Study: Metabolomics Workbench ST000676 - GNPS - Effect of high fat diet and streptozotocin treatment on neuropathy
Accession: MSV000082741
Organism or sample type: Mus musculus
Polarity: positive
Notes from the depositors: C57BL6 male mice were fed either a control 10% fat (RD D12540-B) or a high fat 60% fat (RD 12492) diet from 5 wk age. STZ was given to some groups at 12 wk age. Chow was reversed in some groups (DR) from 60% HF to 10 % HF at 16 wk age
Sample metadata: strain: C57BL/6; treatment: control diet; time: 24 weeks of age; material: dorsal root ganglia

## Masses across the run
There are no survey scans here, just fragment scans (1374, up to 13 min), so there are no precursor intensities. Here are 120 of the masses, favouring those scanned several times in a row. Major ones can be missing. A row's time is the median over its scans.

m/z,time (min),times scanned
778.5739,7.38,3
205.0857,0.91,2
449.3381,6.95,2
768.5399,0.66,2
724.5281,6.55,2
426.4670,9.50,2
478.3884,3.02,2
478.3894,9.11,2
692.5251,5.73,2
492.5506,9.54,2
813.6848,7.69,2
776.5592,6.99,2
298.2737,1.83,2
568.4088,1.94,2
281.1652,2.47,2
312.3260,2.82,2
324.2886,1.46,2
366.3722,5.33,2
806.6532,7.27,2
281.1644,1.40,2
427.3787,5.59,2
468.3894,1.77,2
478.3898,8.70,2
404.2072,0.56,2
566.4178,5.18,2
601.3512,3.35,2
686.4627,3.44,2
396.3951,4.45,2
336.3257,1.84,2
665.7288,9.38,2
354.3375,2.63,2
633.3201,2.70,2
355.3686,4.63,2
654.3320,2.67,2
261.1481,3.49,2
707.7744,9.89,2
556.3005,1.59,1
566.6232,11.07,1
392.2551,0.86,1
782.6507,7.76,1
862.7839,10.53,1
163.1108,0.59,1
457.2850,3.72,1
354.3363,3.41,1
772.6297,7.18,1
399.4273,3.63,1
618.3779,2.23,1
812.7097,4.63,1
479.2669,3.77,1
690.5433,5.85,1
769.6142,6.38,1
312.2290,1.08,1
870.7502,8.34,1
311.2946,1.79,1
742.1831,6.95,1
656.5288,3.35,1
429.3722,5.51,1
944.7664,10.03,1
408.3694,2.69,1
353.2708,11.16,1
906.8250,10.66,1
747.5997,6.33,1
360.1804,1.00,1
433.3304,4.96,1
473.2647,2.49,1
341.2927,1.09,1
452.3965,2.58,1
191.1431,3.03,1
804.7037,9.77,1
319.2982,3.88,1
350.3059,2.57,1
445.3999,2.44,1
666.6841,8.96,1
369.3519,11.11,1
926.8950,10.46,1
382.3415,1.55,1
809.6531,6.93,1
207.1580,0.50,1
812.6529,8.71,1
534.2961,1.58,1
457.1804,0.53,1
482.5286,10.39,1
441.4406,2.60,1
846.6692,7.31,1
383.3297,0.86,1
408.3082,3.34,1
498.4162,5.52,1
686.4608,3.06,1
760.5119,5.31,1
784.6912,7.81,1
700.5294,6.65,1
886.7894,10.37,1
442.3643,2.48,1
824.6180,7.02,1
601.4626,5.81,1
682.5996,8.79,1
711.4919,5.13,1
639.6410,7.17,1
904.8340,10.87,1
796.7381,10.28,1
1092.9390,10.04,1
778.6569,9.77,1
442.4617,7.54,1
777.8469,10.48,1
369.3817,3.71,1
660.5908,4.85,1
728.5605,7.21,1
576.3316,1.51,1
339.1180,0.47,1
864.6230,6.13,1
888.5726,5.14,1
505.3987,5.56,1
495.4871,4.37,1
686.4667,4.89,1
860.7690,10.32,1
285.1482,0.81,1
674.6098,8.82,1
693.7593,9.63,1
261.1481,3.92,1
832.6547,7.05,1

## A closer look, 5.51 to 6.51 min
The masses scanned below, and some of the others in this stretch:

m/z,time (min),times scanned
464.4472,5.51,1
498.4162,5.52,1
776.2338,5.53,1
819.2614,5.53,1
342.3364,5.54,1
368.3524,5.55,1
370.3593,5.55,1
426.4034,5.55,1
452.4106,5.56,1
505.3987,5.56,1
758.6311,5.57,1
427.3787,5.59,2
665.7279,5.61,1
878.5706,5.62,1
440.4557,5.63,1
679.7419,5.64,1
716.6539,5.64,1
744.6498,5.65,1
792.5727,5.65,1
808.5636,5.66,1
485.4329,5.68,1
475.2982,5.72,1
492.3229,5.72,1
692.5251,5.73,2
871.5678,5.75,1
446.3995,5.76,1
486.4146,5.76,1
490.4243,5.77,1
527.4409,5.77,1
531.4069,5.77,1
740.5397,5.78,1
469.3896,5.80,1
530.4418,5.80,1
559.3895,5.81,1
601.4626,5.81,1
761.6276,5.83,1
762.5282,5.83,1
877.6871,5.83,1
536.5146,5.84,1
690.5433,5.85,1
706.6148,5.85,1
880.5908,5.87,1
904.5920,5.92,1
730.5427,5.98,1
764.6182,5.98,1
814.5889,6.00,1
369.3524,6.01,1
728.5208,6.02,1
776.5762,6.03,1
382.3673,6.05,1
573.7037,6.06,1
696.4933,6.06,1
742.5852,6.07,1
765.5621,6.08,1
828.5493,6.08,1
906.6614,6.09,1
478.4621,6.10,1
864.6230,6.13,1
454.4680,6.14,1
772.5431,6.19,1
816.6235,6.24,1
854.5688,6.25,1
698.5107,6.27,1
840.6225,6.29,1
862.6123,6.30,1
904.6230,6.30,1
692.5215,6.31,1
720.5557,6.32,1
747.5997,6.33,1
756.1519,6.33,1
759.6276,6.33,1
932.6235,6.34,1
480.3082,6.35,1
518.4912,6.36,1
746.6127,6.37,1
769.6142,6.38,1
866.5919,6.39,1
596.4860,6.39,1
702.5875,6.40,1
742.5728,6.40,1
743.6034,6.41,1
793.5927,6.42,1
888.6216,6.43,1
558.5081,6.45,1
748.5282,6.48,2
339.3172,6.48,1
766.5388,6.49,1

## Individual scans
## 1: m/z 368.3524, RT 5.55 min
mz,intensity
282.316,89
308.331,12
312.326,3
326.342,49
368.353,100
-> Composition C23H46NO2+; not identified further.
Annotated peaks:
  m/z 282.316 C19H40N+ (C4H6O2 lost)
  m/z 308.331 C21H42N+ (C2H4O2 lost)
  m/z 326.342 C21H44NO+ (C2H2O lost)
  m/z 368.353 precursor

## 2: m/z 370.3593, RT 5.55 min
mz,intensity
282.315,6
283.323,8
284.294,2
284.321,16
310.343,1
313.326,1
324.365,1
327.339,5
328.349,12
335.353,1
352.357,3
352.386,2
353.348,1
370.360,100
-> Composition C23H46NO2+; not identified further. What was isolated is the M+2 isotope of that ion.

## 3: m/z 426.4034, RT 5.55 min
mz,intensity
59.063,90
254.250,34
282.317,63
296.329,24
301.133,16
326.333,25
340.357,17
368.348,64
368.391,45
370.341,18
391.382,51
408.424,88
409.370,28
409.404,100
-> Precursor loses C4H8 to 370.341.

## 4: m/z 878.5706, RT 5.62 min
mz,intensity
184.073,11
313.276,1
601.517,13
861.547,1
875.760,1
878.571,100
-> Composition C45H85NO13P+; not identified further. Class: Glycerophospholipids.
Annotated peaks:
  m/z 184.073 C5H15NO4P+
  m/z 601.517 C39H69O4+
  m/z 861.547 C45H82O13P+ (NH3 lost)
  m/z 878.571 precursor

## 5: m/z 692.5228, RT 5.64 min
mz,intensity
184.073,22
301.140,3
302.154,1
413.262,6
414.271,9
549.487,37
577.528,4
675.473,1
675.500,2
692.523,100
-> phosphatidylcholine; PC 29:0; C37H74NO8P; [M+H]+. Only the total of carbons and double bonds is known.
Annotated peaks:
  m/z 184.073 C5H15NO4P+
  m/z 301.140 C11H26O7P+
  m/z 549.487 C35H65O4+
  m/z 577.528 C34H74O4P+
  m/z 675.500 C37H72O8P+ (NH3 lost)
  m/z 692.523 precursor

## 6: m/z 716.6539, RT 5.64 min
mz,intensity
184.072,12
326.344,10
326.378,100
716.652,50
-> Ranked ion formulas (unconfirmed): C46H86NO4+, score 0.57.

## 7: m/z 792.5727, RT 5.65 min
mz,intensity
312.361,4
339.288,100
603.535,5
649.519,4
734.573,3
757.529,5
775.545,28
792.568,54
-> Precursor loses NH3 to 775.545. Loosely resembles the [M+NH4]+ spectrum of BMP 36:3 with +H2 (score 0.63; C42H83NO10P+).

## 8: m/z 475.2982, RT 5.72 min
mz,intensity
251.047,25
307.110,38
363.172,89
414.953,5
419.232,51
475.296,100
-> [M+H]+ of C28H43O4P; best candidate, uncertain: bis(2,4-ditert-butylphenyl) hydrogen phosphate, CC(C)(C)c1ccc(OP(=O)(O)Oc2ccc(C(C)(C)C)cc2C(C)(C)C)c(C(C)(C)C)c1. Class: Organic phosphoric acids and derivatives.
Annotated peaks:
  m/z 251.047 C12H12O4P+
  m/z 307.110 C16H20O4P+
  m/z 363.172 C20H28O4P+
  m/z 419.232 C24H36O4P+ (C4H8 lost)
  m/z 475.296 precursor
Candidates for C28H43O4P [M+H]+, with the chance of each:
  bis(2,4-ditert-butylphenyl) hydrogen phosphate, CC(C)(C)c1ccc(OP(=O)(O)Oc2ccc(C(C)(C)C)cc2C(C)(C)C)c(C(C)(C)C)c1: 0.59
  none of these: 0.41

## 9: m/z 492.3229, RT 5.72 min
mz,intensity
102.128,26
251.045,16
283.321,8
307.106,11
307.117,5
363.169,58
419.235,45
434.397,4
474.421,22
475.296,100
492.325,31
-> Comes out with scan 8, and the two masses fit one molecule, C28H43O4P, as [M+H]+ there and [M+NH4]+ here. So this ion is probably C28H47NO4P+.
Annotated peaks:
  m/z 419.235 C24H36O4P+ (C4H11N lost)
  m/z 475.296 C28H44O4P+ (NH3 lost)
  m/z 492.325 precursor

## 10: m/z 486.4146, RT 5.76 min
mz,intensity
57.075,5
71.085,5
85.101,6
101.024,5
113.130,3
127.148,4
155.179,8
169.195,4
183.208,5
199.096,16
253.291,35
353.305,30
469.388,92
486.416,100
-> Ion C28H56NO5+, likely [M+NH4]+ of C28H52O5; structure open.
Annotated peaks:
  m/z 71.085 C5H11+
  m/z 85.101 C6H13+
  m/z 101.024 C4H5O3+
  m/z 155.179 C11H23+
  m/z 169.195 C12H25+
  m/z 199.096 C10H15O4+
  m/z 253.291 C18H37+
  m/z 353.305 C22H41O3+
  m/z 469.388 C28H53O5+ (NH3 lost)
  m/z 486.416 precursor

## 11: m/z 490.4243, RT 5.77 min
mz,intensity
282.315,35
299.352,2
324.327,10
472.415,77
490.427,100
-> Composition C31H56NO3+; not identified further.
Annotated peaks:
  m/z 282.315 C19H40N+
  m/z 324.327 C21H42NO+
  m/z 472.415 C31H54NO2+ (H2O lost)
  m/z 490.427 precursor

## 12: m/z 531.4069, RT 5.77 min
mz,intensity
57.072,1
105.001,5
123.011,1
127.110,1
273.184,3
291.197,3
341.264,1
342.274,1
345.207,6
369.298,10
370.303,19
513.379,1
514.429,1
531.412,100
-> Best ion formula, uncertain: C30H59O5S+.

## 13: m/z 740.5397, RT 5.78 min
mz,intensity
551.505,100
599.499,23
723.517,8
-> Level 3: PG 32:0 | C38H75O10P | [M+NH4]+.
Annotated peaks:
  m/z 551.505 C35H67O4+
  m/z 723.517 C38H76O10P+ (NH3 lost)

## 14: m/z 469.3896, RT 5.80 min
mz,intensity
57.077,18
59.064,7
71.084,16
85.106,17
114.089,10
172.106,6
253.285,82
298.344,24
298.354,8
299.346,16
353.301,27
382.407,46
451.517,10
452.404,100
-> Appears at about the same time as scan 10, and together they fit one molecule, C28H52O5, as [M+NH4]+ there and [M+H]+ here. The ion is then C28H53O5+.

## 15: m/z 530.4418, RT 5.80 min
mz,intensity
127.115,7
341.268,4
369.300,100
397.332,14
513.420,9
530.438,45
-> Best ion formula, uncertain: C30H60NO6+.
Annotated peaks:
  m/z 341.268 C20H37O4+
  m/z 369.300 C22H41O4+
  m/z 397.332 C24H45O4+
  m/z 530.438 precursor

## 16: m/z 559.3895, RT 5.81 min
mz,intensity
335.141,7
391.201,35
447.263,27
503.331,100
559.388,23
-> Ion C34H56O4P+, likely [M+H]+ of C34H55O4P; structure open.
Annotated peaks:
  m/z 335.141 C18H24O4P+
  m/z 391.201 C22H32O4P+
  m/z 447.263 C26H40O4P+
  m/z 503.331 C30H48O4P+ (C4H8 lost)
  m/z 559.388 precursor

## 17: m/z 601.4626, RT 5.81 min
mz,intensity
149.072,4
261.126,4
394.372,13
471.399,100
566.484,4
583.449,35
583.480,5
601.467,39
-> Ion C33H65N2O5S+, likely [M+H]+ of C33H64N2O5S; structure open. Class: Fatty Acyls.
Annotated peaks:
  m/z 149.072 C8H9N2O+
  m/z 583.449 C33H63N2O4S+ (H2O lost)
  m/z 601.467 precursor
Candidates for C33H64N2O5S [M+H]+, with the chance of each:
  CCCCCCCCCCCCCCCCCCCCCC(=O)SCCNC(=O)CCNC(=O)C(O)C(C)(C)CO (in silico): 0.19
  none of these: 0.81

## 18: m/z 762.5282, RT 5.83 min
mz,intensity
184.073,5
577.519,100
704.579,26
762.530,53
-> phosphatidylserine; PS 34:1; C40H76NO10P; [M+H]+. Only the total of carbons and double bonds is known.
Annotated peaks:
  m/z 577.519 C37H69O4+
  m/z 762.530 precursor

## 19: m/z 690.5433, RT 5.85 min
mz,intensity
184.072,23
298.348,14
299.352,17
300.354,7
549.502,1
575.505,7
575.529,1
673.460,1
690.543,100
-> Level 3: PC O-30:1 | C38H76NO7P | [M+H]+.
Annotated peaks:
  m/z 184.072 C5H15NO4P+
  m/z 298.348 C20H44N+
  m/z 549.502 C32H70O4P+
  m/z 575.505 C37H67O4+
  m/z 690.543 precursor

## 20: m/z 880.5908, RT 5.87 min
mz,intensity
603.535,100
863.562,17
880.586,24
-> Ion C45H87NO13P+, likely [M+NH4]+ of C45H83O13P; structure open. Class: Glycerophospholipids.
Annotated peaks:
  m/z 603.535 C39H71O4+
  m/z 863.562 C45H84O13P+ (NH3 lost)
  m/z 880.586 precursor

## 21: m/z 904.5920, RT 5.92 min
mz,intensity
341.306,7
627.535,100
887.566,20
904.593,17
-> Ion C47H87NO13P+, likely [M+NH4]+ of C47H83O13P; structure open. Class: Glycerophospholipids.
Annotated peaks:
  m/z 341.306 C21H41O3+
  m/z 627.535 C41H71O4+
  m/z 887.566 C47H84O13P+ (NH3 lost)
  m/z 904.593 precursor

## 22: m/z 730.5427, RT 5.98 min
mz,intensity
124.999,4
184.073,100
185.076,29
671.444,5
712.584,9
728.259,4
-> Best ion formula, uncertain: C40H77NO8P+. Class: Glycerophospholipids.
Annotated peaks:
  m/z 184.073 C5H15NO4P+

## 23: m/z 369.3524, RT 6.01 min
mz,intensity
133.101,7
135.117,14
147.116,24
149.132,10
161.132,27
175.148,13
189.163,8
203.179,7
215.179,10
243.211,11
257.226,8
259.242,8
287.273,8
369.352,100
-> Composition C27H45+; not identified further. Class: Steroids and steroid derivatives.
Annotated peaks:
  m/z 133.101 C10H13+
  m/z 135.117 C10H15+
  m/z 147.116 C11H15+
  m/z 149.132 C11H17+
  m/z 161.132 C12H17+
  m/z 175.148 C13H19+
  m/z 189.163 C14H21+
  m/z 203.179 C15H23+
  m/z 215.179 C16H23+
  m/z 243.211 C18H27+
  m/z 257.226 C19H29+
  m/z 259.242 C19H31+
  m/z 287.273 C21H35+ (C6H10 lost)
  m/z 369.352 precursor

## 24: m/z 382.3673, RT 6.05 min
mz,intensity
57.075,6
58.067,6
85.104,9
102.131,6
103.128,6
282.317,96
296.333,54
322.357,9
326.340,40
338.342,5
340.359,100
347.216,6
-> Composition C24H48NO2+; not identified further.
Annotated peaks:
  m/z 282.317 C19H40N+
  m/z 296.333 C20H42N+ (C4H6O2 lost)
  m/z 326.340 C21H44NO+ (C3H4O lost)
  m/z 338.342 C22H44NO+ (C2H4O lost)
  m/z 340.359 C22H46NO+ (C2H2O lost)

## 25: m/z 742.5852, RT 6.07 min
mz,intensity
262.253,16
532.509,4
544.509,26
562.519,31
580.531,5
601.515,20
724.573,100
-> Ion C42H80NO9+, likely [M+H]+ of C42H79NO9; structure open. Class: Sphingolipids.
Annotated peaks:
  m/z 262.253 C18H32N+
  m/z 532.509 C35H66NO2+
  m/z 544.509 C36H66NO2+
  m/z 562.519 C36H68NO3+
  m/z 580.531 C36H70NO4+
  m/z 601.515 C39H69O4+
  m/z 724.573 C42H78NO8+ (H2O lost)

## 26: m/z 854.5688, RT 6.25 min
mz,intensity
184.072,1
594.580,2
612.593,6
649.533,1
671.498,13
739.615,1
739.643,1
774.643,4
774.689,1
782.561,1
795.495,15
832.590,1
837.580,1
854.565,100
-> Ion C48H82NNaO8P+, likely [M+Na]+ of C48H82NO8P; structure open. Class: Glycerophospholipids.
Annotated peaks:
  m/z 594.580 C38H76NO3+
  m/z 612.593 C38H78NO4+
  m/z 795.495 C45H73NaO8P+ (C3H9N lost)
  m/z 854.565 precursor

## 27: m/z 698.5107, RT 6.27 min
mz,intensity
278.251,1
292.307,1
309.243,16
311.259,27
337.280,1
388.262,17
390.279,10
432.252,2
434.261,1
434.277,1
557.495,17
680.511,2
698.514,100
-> A weak lead: PE O-34:4, C39H72NO7P, [M+H]+.
Annotated peaks:
  m/z 309.243 C19H33O3+
  m/z 311.259 C19H35O3+
  m/z 388.262 C20H39NO4P+
  m/z 390.279 C20H41NO4P+
  m/z 432.252 C21H39NO6P+
  m/z 557.495 C37H65O3+
  m/z 698.514 precursor

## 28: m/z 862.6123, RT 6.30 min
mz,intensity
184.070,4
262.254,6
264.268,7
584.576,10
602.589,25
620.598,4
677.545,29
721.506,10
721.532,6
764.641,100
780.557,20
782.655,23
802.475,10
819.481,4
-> [M+H]+ of SHexCer 40:2;O2, C46H87NO11S.
Annotated peaks:
  m/z 262.254 C18H32N+
  m/z 264.268 C18H34N+
  m/z 602.589 C40H76NO2+
  m/z 620.598 C40H78NO3+
  m/z 721.532 C39H77O9S+
  m/z 764.641 C46H86NO7+ (H2O4S lost)
  m/z 782.655 C46H88NO8+ (SO3 lost)

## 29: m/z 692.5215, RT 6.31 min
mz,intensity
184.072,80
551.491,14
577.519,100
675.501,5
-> PC 29:0, C37H74NO8P, [M+H]+; phosphatidylcholine by its class-specific fragments.
Annotated peaks:
  m/z 675.501 C37H72O8P+ (NH3 lost)

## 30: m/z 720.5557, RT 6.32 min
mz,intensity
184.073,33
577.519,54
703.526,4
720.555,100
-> [M+H]+ of PC 31:0, C39H78NO8P (rule-based lipid annotation). Only the total of carbons and double bonds is known.
Annotated peaks:
  m/z 184.073 C5H15NO4P+
  m/z 577.519 C37H69O4+
  m/z 703.526 C39H76O8P+ (NH3 lost)
  m/z 720.555 precursor

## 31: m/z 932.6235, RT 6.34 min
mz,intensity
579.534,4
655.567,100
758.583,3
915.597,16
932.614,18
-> PI 40:4, C49H87O13P, [M+NH4]+; phosphatidylinositol by its class-specific fragments. Sum composition; the individual chains are not resolved.
Annotated peaks:
  m/z 655.567 C43H75O4+
  m/z 915.597 C49H88O13P+ (NH3 lost)
  m/z 932.614 precursor

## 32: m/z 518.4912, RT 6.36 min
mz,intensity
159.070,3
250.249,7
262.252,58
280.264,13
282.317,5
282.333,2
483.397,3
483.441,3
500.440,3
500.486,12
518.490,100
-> Ion C34H64NO2+, likely [M+H-H2O]+ of C34H65NO3; structure open.
Annotated peaks:
  m/z 262.252 C18H32N+
  m/z 280.264 C18H34NO+
  m/z 282.317 C19H40N+
  m/z 500.486 C34H62NO+ (H2O lost)
  m/z 518.490 precursor

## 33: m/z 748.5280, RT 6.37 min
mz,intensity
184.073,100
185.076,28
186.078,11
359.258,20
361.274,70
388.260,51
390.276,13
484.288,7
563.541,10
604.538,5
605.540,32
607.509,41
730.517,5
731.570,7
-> Composition C43H75NO7P+; not identified further. Class: Glycerophospholipids.
Annotated peaks:
  m/z 184.073 C5H15NO4P+
  m/z 359.258 C23H35O3+
  m/z 361.274 C23H37O3+
  m/z 388.260 C20H39NO4P+
  m/z 563.541 C37H71O3+
  m/z 607.509 C41H67O3+
  m/z 730.517 C43H73NO6P+ (H2O lost)

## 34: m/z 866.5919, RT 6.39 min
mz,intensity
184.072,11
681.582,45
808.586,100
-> [M+H]+ of PS 42:5, C48H84NO10P.
Annotated peaks:
  m/z 184.072 C5H15NO4P+
  m/z 808.586 C46H83NO8P+ (C2H2O2 lost)

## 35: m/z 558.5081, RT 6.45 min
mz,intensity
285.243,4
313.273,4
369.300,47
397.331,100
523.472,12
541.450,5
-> Best ion formula, uncertain: C33H68NO5+. Some main peaks are unassigned, so the spectrum may be mixed.

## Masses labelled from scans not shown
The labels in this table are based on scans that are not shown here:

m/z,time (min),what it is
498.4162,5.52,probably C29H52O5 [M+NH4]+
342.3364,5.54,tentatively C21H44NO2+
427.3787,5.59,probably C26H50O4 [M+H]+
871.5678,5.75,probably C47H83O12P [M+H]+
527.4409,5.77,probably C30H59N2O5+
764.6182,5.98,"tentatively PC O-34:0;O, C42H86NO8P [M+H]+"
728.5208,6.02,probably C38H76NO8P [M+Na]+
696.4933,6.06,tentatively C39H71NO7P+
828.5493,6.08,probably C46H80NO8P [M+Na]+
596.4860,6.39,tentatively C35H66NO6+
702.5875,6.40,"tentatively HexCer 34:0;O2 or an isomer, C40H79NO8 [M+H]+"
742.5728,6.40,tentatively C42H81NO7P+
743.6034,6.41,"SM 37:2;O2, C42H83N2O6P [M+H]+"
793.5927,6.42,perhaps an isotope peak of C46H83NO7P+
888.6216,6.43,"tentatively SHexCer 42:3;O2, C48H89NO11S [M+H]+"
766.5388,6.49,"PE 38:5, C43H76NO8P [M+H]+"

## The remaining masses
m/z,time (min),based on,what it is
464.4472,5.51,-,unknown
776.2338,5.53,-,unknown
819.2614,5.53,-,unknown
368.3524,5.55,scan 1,C23H46NO2+
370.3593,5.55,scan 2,perhaps an isotope peak of C23H46NO2+
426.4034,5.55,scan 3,unknown
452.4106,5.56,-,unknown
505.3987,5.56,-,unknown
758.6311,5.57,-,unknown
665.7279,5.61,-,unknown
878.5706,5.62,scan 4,C45H85NO13P+
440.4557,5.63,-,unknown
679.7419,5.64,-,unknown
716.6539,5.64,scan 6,unknown
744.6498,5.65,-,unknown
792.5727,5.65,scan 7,unknown
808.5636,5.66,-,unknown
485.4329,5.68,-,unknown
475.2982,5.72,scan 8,"tentatively bis(2,4-ditert-butylphenyl) hydrogen phosphate, C28H43O4P [M+H]+, usually a lab contaminant"
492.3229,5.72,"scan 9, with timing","probably [M+NH4]+ of the molecule that gives 475.2982 (C28H43O4P), usually a lab contaminant"
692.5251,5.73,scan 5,"PC 29:0, C37H74NO8P [M+H]+"
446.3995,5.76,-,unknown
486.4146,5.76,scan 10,probably C28H52O5 [M+NH4]+
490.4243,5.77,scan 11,C31H56NO3+
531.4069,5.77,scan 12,tentatively C30H59O5S+
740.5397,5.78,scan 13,"PG 32:0 or its isomer BMP, C38H75O10P [M+NH4]+"
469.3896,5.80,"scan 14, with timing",probably [M+H]+ of the molecule that gives 486.4146 (C28H52O5)
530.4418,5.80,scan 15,tentatively C30H60NO6+
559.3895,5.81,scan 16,probably C34H55O4P [M+H]+
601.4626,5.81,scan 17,probably C33H64N2O5S [M+H]+
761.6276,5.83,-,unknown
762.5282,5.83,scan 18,"PS 34:1, C40H76NO10P [M+H]+"
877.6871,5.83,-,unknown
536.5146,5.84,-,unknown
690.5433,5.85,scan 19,"PC O-30:1, C38H76NO7P [M+H]+"
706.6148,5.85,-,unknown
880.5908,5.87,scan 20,probably C45H83O13P [M+NH4]+
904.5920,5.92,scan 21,probably C47H83O13P [M+NH4]+
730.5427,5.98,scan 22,tentatively C40H77NO8P+
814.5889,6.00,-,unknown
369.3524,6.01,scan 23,C27H45+
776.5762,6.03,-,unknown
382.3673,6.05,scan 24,C24H48NO2+
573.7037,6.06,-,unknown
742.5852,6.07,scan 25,probably C42H79NO9 [M+H]+
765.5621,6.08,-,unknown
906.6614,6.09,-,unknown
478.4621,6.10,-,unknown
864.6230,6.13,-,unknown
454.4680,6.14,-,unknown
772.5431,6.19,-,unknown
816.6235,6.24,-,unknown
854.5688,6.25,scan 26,probably C48H82NO8P [M+Na]+
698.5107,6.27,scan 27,"tentatively PE O-34:4, C39H72NO7P [M+H]+"
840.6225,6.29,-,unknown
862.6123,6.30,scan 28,"SHexCer 40:2;O2, C46H87NO11S [M+H]+"
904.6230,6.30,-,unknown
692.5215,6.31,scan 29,"PC 29:0, C37H74NO8P [M+H]+"
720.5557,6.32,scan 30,"PC 31:0, C39H78NO8P [M+H]+"
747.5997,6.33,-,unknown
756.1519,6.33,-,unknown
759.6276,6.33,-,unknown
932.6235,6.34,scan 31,"PI 40:4, C49H87O13P [M+NH4]+"
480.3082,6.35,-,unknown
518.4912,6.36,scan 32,probably C34H65NO3 [M+H-H2O]+
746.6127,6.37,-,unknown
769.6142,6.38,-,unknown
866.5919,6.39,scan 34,"PS 42:5, C48H84NO10P [M+H]+"
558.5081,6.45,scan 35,tentatively C33H68NO5+ (the spectrum may be mixed)
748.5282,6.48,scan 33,C43H75NO7P+
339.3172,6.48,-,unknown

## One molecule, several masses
- At 5.72 min, 2 masses probably come from one molecule, tentatively bis(2,4-ditert-butylphenyl) hydrogen phosphate (C28H43O4P), usually a lab contaminant: 475.2982 [M+H]+ and 492.3229 [M+NH4]+.
- At 5.76 min, 2 masses probably come from one molecule, C28H52O5: 486.4146 [M+NH4]+ and 469.3896 [M+H]+.